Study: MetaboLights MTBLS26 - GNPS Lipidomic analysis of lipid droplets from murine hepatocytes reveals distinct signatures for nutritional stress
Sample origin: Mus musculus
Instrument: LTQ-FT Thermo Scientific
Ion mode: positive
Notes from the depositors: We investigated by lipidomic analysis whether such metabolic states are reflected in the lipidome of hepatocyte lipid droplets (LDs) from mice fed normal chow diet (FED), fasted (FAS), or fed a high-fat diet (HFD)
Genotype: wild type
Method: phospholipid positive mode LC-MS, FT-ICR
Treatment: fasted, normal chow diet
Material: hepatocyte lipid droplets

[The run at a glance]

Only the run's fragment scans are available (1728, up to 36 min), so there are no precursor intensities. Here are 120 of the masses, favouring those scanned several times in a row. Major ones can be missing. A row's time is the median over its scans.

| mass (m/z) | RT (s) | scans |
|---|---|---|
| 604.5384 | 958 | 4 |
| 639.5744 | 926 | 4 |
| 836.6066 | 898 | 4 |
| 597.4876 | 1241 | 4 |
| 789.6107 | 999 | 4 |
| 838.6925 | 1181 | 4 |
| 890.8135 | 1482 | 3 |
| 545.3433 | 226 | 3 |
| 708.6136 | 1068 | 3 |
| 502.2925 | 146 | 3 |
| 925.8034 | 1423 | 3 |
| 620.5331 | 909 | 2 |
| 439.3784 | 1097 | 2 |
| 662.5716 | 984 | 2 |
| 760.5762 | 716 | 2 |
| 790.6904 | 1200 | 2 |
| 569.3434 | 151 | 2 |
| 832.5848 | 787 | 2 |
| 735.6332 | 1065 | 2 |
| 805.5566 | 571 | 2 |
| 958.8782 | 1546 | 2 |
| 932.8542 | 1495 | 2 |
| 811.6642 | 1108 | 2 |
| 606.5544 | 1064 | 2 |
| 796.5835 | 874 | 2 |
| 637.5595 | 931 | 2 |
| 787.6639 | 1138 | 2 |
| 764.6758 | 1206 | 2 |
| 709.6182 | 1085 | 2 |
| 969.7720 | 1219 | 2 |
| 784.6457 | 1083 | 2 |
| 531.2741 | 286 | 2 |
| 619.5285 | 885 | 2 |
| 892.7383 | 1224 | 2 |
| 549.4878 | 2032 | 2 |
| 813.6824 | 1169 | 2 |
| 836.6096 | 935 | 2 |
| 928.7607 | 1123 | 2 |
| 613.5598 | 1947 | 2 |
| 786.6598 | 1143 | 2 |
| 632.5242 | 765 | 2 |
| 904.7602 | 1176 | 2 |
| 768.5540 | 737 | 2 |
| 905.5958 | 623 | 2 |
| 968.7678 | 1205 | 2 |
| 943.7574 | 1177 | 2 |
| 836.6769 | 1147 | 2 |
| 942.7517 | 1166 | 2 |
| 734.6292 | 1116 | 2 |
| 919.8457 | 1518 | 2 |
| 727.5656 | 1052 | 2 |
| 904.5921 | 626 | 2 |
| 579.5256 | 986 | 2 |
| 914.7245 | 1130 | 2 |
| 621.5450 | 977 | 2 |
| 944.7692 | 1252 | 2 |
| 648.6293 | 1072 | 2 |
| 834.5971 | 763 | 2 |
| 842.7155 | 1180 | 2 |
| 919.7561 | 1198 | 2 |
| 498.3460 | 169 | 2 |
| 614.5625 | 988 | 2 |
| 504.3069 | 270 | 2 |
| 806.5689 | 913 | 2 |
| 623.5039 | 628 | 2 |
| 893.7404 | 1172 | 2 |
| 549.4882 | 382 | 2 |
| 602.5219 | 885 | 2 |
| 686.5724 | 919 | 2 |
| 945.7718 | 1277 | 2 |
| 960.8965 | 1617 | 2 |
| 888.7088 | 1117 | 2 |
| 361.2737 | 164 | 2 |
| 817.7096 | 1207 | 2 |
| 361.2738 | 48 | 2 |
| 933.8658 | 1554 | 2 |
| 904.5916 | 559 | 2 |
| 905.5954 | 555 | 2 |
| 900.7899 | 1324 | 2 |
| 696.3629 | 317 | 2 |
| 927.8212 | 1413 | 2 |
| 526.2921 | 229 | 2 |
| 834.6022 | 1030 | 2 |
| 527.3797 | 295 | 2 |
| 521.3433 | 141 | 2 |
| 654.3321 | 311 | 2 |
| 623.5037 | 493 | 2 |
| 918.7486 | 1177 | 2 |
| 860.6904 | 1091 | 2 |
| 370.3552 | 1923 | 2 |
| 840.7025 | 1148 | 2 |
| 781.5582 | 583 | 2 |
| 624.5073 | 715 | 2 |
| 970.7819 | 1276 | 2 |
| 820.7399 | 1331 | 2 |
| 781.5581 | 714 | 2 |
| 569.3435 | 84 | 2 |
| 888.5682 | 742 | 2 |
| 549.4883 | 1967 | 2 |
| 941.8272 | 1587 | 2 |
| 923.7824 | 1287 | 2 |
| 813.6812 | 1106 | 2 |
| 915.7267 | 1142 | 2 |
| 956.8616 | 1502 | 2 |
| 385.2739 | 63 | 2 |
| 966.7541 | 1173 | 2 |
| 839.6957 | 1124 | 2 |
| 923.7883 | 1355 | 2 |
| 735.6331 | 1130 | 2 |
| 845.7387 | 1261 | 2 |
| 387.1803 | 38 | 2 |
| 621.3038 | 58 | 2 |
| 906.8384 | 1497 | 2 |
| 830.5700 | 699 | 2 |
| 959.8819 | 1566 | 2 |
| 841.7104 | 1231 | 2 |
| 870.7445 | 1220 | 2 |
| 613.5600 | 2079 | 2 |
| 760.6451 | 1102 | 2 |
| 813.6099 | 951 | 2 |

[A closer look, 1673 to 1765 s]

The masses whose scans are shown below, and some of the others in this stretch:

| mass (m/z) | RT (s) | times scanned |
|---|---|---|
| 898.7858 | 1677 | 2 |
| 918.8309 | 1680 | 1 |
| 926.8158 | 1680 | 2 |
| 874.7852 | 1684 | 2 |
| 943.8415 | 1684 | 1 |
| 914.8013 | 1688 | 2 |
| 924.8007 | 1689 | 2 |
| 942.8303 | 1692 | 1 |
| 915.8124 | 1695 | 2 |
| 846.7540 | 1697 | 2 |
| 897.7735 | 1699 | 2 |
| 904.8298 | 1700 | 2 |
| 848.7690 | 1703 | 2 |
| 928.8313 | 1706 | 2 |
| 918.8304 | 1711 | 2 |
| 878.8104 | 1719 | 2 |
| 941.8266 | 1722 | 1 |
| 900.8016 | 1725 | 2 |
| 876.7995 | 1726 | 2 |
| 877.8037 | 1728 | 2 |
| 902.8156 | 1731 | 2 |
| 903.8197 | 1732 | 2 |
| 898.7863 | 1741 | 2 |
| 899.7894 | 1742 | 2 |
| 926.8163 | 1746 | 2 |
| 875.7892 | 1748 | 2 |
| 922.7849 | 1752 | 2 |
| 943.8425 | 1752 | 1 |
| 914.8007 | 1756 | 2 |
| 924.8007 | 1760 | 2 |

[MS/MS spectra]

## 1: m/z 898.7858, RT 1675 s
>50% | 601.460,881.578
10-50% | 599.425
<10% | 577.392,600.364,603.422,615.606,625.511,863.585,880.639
Ion formula probably C57H104NO6+. Some main peaks are unassigned, so the spectrum may be mixed.

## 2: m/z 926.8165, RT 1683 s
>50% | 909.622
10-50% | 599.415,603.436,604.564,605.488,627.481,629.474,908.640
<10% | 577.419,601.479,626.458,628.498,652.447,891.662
Ion formula probably C59H108NO6+. Some main peaks are unassigned, so the spectrum may be mixed.

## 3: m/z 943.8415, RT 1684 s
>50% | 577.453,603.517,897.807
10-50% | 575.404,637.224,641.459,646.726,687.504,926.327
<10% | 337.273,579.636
Ion formula probably C59H111N2O6+. This ion alone may not settle the call.
Annotated peaks:
  577.453 C34H61N2O5+
  646.726 C45H92N+
  897.807 C57H105N2O5+ (C2H6O lost)

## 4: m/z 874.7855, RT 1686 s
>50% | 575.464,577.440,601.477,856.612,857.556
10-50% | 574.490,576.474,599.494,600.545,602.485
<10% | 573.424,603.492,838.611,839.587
Ion formula probably C55H104NO6+. A better scan would help confirm this. Some main peaks are unassigned, so the spectrum may be mixed.

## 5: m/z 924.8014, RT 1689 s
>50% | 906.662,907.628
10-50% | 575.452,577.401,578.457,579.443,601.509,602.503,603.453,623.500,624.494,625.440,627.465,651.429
Ion formula probably C59H106NO6+. Some main peaks are unassigned, so the spectrum may be mixed.

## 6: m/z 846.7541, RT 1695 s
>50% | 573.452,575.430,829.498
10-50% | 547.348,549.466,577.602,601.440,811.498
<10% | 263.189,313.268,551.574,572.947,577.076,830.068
Ion formula probably C53H100NO6+. Some main peaks are unassigned, so the spectrum may be mixed.

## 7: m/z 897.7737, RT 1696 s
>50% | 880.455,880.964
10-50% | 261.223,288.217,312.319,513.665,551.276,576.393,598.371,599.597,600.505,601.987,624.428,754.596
Ion formula probably C59H102NaO4+. This ion alone may not settle the call. Some main peaks are unassigned, so the spectrum may be mixed.

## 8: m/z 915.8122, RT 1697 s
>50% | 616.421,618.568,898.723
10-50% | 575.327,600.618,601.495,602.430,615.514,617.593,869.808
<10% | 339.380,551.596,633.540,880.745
Ion formula probably C57H107N2O6+. This ion alone may not settle the call. Some main peaks are unassigned, so the spectrum may be mixed.

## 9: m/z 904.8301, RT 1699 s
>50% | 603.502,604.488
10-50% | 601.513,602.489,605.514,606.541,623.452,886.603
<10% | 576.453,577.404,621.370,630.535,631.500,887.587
Ion formula probably C57H110NO6+. A better scan would help confirm this. Some main peaks are unassigned, so the spectrum may be mixed.

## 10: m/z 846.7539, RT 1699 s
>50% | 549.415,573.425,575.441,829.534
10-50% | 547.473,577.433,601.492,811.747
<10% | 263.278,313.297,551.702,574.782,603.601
Ion formula probably C53H100NO6+. Some main peaks are unassigned, so the spectrum may be mixed.

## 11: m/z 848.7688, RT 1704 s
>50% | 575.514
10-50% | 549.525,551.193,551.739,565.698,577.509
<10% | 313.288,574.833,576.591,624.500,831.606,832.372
Ion formula probably C53H102NO6+. A better scan would help confirm this.
Annotated peaks:
  313.288 C23H37+
  549.525 C36H69O3+

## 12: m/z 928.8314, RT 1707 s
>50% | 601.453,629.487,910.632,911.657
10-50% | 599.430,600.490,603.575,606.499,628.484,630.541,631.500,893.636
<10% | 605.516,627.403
Ion formula probably C59H110NO6+. Some main peaks are unassigned, so the spectrum may be mixed.

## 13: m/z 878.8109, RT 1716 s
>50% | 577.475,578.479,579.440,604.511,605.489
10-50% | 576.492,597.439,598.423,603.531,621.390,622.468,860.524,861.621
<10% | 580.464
Ion formula probably C55H106NO6+. What was isolated is the M+2 isotope of that ion.

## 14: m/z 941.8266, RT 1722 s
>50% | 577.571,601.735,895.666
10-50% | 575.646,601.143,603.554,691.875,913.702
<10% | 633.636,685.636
Ion formula probably C59H109N2O6+. This ion alone may not settle the call.

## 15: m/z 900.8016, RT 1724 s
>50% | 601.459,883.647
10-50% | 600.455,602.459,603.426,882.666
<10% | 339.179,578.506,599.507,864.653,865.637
Ion formula probably C57H106NO6+. Some main peaks are unassigned, so the spectrum may be mixed.

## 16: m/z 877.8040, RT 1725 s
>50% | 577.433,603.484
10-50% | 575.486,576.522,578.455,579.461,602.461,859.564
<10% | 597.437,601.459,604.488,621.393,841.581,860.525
Ion formula probably C55H106NO6+. What was isolated is the M+1 isotope of that ion.

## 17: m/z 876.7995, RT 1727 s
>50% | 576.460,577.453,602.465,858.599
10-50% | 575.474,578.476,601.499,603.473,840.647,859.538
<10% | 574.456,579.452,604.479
Ion formula probably C55H106NO6+. A better scan would help confirm this. Some main peaks are unassigned, so the spectrum may be mixed.

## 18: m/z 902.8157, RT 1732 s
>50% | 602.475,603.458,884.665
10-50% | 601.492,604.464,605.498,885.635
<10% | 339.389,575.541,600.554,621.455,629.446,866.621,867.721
Ion formula probably C57H108NO6+. Some main peaks are unassigned, so the spectrum may be mixed.

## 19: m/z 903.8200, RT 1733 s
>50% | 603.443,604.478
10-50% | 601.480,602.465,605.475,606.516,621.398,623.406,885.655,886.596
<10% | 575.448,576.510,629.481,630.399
Ion formula probably C57H108NO6+. What was isolated is the M+1 isotope of that ion.

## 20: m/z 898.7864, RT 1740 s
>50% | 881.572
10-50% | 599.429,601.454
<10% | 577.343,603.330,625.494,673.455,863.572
Ion formula probably C57H104NO6+. Some main peaks are unassigned, so the spectrum may be mixed.

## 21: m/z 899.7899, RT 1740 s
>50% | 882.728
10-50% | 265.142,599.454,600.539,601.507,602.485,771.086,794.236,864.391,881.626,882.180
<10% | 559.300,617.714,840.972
Ion formula probably C57H104NO6+. What was isolated is the M+1 isotope of that ion.

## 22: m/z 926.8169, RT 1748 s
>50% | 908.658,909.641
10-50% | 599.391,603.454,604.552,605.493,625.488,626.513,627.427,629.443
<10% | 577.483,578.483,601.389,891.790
Ion formula probably C59H108NO6+. Some main peaks are unassigned, so the spectrum may be mixed.

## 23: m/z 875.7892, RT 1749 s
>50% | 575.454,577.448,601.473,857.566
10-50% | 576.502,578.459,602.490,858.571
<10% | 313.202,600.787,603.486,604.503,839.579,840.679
Ion formula probably C55H104NO6+. What was isolated is the M+1 isotope of that ion.

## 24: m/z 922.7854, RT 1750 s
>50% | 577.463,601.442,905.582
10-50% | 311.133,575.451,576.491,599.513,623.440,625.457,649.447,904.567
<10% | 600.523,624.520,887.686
Ion formula probably C59H104NO6+.
Annotated peaks:
  577.463 C39H61O3+
  600.523 C35H70NO6+
  601.442 C37H61O6+
  624.520 C37H70NO6+

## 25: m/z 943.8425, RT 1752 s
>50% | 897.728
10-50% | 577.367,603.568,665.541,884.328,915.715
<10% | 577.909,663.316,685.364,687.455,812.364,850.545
Ion formula probably C59H111N2O6+. This ion alone may not settle the call. Some main peaks are unassigned, so the spectrum may be mixed.

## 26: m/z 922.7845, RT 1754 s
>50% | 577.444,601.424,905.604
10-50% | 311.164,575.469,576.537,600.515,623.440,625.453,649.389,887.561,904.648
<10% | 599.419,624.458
Ion formula probably C59H104NO6+. Some main peaks are unassigned, so the spectrum may be mixed.

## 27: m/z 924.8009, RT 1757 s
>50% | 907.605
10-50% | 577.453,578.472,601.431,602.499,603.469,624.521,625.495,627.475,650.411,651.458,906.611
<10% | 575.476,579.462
Ion formula probably C59H106NO6+. Some main peaks are unassigned, so the spectrum may be mixed.

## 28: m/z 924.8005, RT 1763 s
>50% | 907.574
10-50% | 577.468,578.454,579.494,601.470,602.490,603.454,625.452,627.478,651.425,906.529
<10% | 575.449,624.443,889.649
Ion formula probably C59H106NO6+. Some main peaks are unassigned, so the spectrum may be mixed.

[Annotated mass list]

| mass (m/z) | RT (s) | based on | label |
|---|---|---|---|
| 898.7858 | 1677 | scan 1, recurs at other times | tentatively C57H104NO6+ (the spectrum may be mixed) (perhaps background, or a peak's tail) |
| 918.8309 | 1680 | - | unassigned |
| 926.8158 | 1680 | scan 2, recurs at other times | tentatively C59H108NO6+ (the spectrum may be mixed) (perhaps background, or a peak's tail) |
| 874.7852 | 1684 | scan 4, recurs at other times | tentatively C55H104NO6+ (the spectrum may be mixed) (perhaps background, or a peak's tail) |
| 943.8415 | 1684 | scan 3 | tentatively C59H111N2O6+ |
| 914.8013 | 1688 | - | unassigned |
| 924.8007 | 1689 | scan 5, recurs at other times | tentatively C59H106NO6+ (the spectrum may be mixed) (perhaps background, or a peak's tail) |
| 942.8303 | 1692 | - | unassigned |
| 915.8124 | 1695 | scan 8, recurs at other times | tentatively C57H107N2O6+ (the spectrum may be mixed) (perhaps background, or a peak's tail) |
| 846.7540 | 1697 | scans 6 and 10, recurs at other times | tentatively C53H100NO6+ (the spectrum may be mixed) (perhaps background, or a peak's tail) |
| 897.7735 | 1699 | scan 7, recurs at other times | tentatively C59H102NaO4+ (the spectrum may be mixed) (perhaps background, or a peak's tail) |
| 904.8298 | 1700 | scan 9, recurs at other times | tentatively C57H110NO6+ (the spectrum may be mixed) (perhaps background, or a peak's tail) |
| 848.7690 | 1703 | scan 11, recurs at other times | tentatively C53H102NO6+ (perhaps background, or a peak's tail) |
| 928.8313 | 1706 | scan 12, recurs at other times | tentatively C59H110NO6+ (the spectrum may be mixed) (perhaps background, or a peak's tail) |
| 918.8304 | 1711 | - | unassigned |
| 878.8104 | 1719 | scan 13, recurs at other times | perhaps an isotope peak of C55H106NO6+ (perhaps background, or a peak's tail) |
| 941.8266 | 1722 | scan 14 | tentatively C59H109N2O6+ |
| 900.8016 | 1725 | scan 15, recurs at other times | tentatively C57H106NO6+ (the spectrum may be mixed) (perhaps background, or a peak's tail) |
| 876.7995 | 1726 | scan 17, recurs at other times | tentatively C55H106NO6+ (the spectrum may be mixed) (perhaps background, or a peak's tail) |
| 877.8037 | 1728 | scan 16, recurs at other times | perhaps an isotope peak of C55H106NO6+ (perhaps background, or a peak's tail) |
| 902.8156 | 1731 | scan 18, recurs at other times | tentatively C57H108NO6+ (the spectrum may be mixed) (perhaps background, or a peak's tail) |
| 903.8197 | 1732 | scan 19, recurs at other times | perhaps an isotope peak of C57H108NO6+ (perhaps background, or a peak's tail) |
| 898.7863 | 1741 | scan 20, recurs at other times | tentatively C57H104NO6+ (the spectrum may be mixed) (perhaps background, or a peak's tail) |
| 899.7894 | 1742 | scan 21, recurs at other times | perhaps an isotope peak of C57H104NO6+ (perhaps background, or a peak's tail) |
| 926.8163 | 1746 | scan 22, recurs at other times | tentatively C59H108NO6+ (the spectrum may be mixed) (perhaps background, or a peak's tail) |
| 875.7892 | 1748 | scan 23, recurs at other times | perhaps an isotope peak of C55H104NO6+ (perhaps background, or a peak's tail) |
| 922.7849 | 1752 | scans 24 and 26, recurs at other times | tentatively C59H104NO6+ (perhaps background, or a peak's tail) |
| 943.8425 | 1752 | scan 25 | tentatively C59H111N2O6+ (the spectrum may be mixed) |
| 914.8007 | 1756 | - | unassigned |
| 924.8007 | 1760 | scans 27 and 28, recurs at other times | tentatively C59H106NO6+ (the spectrum may be mixed) (perhaps background, or a peak's tail) |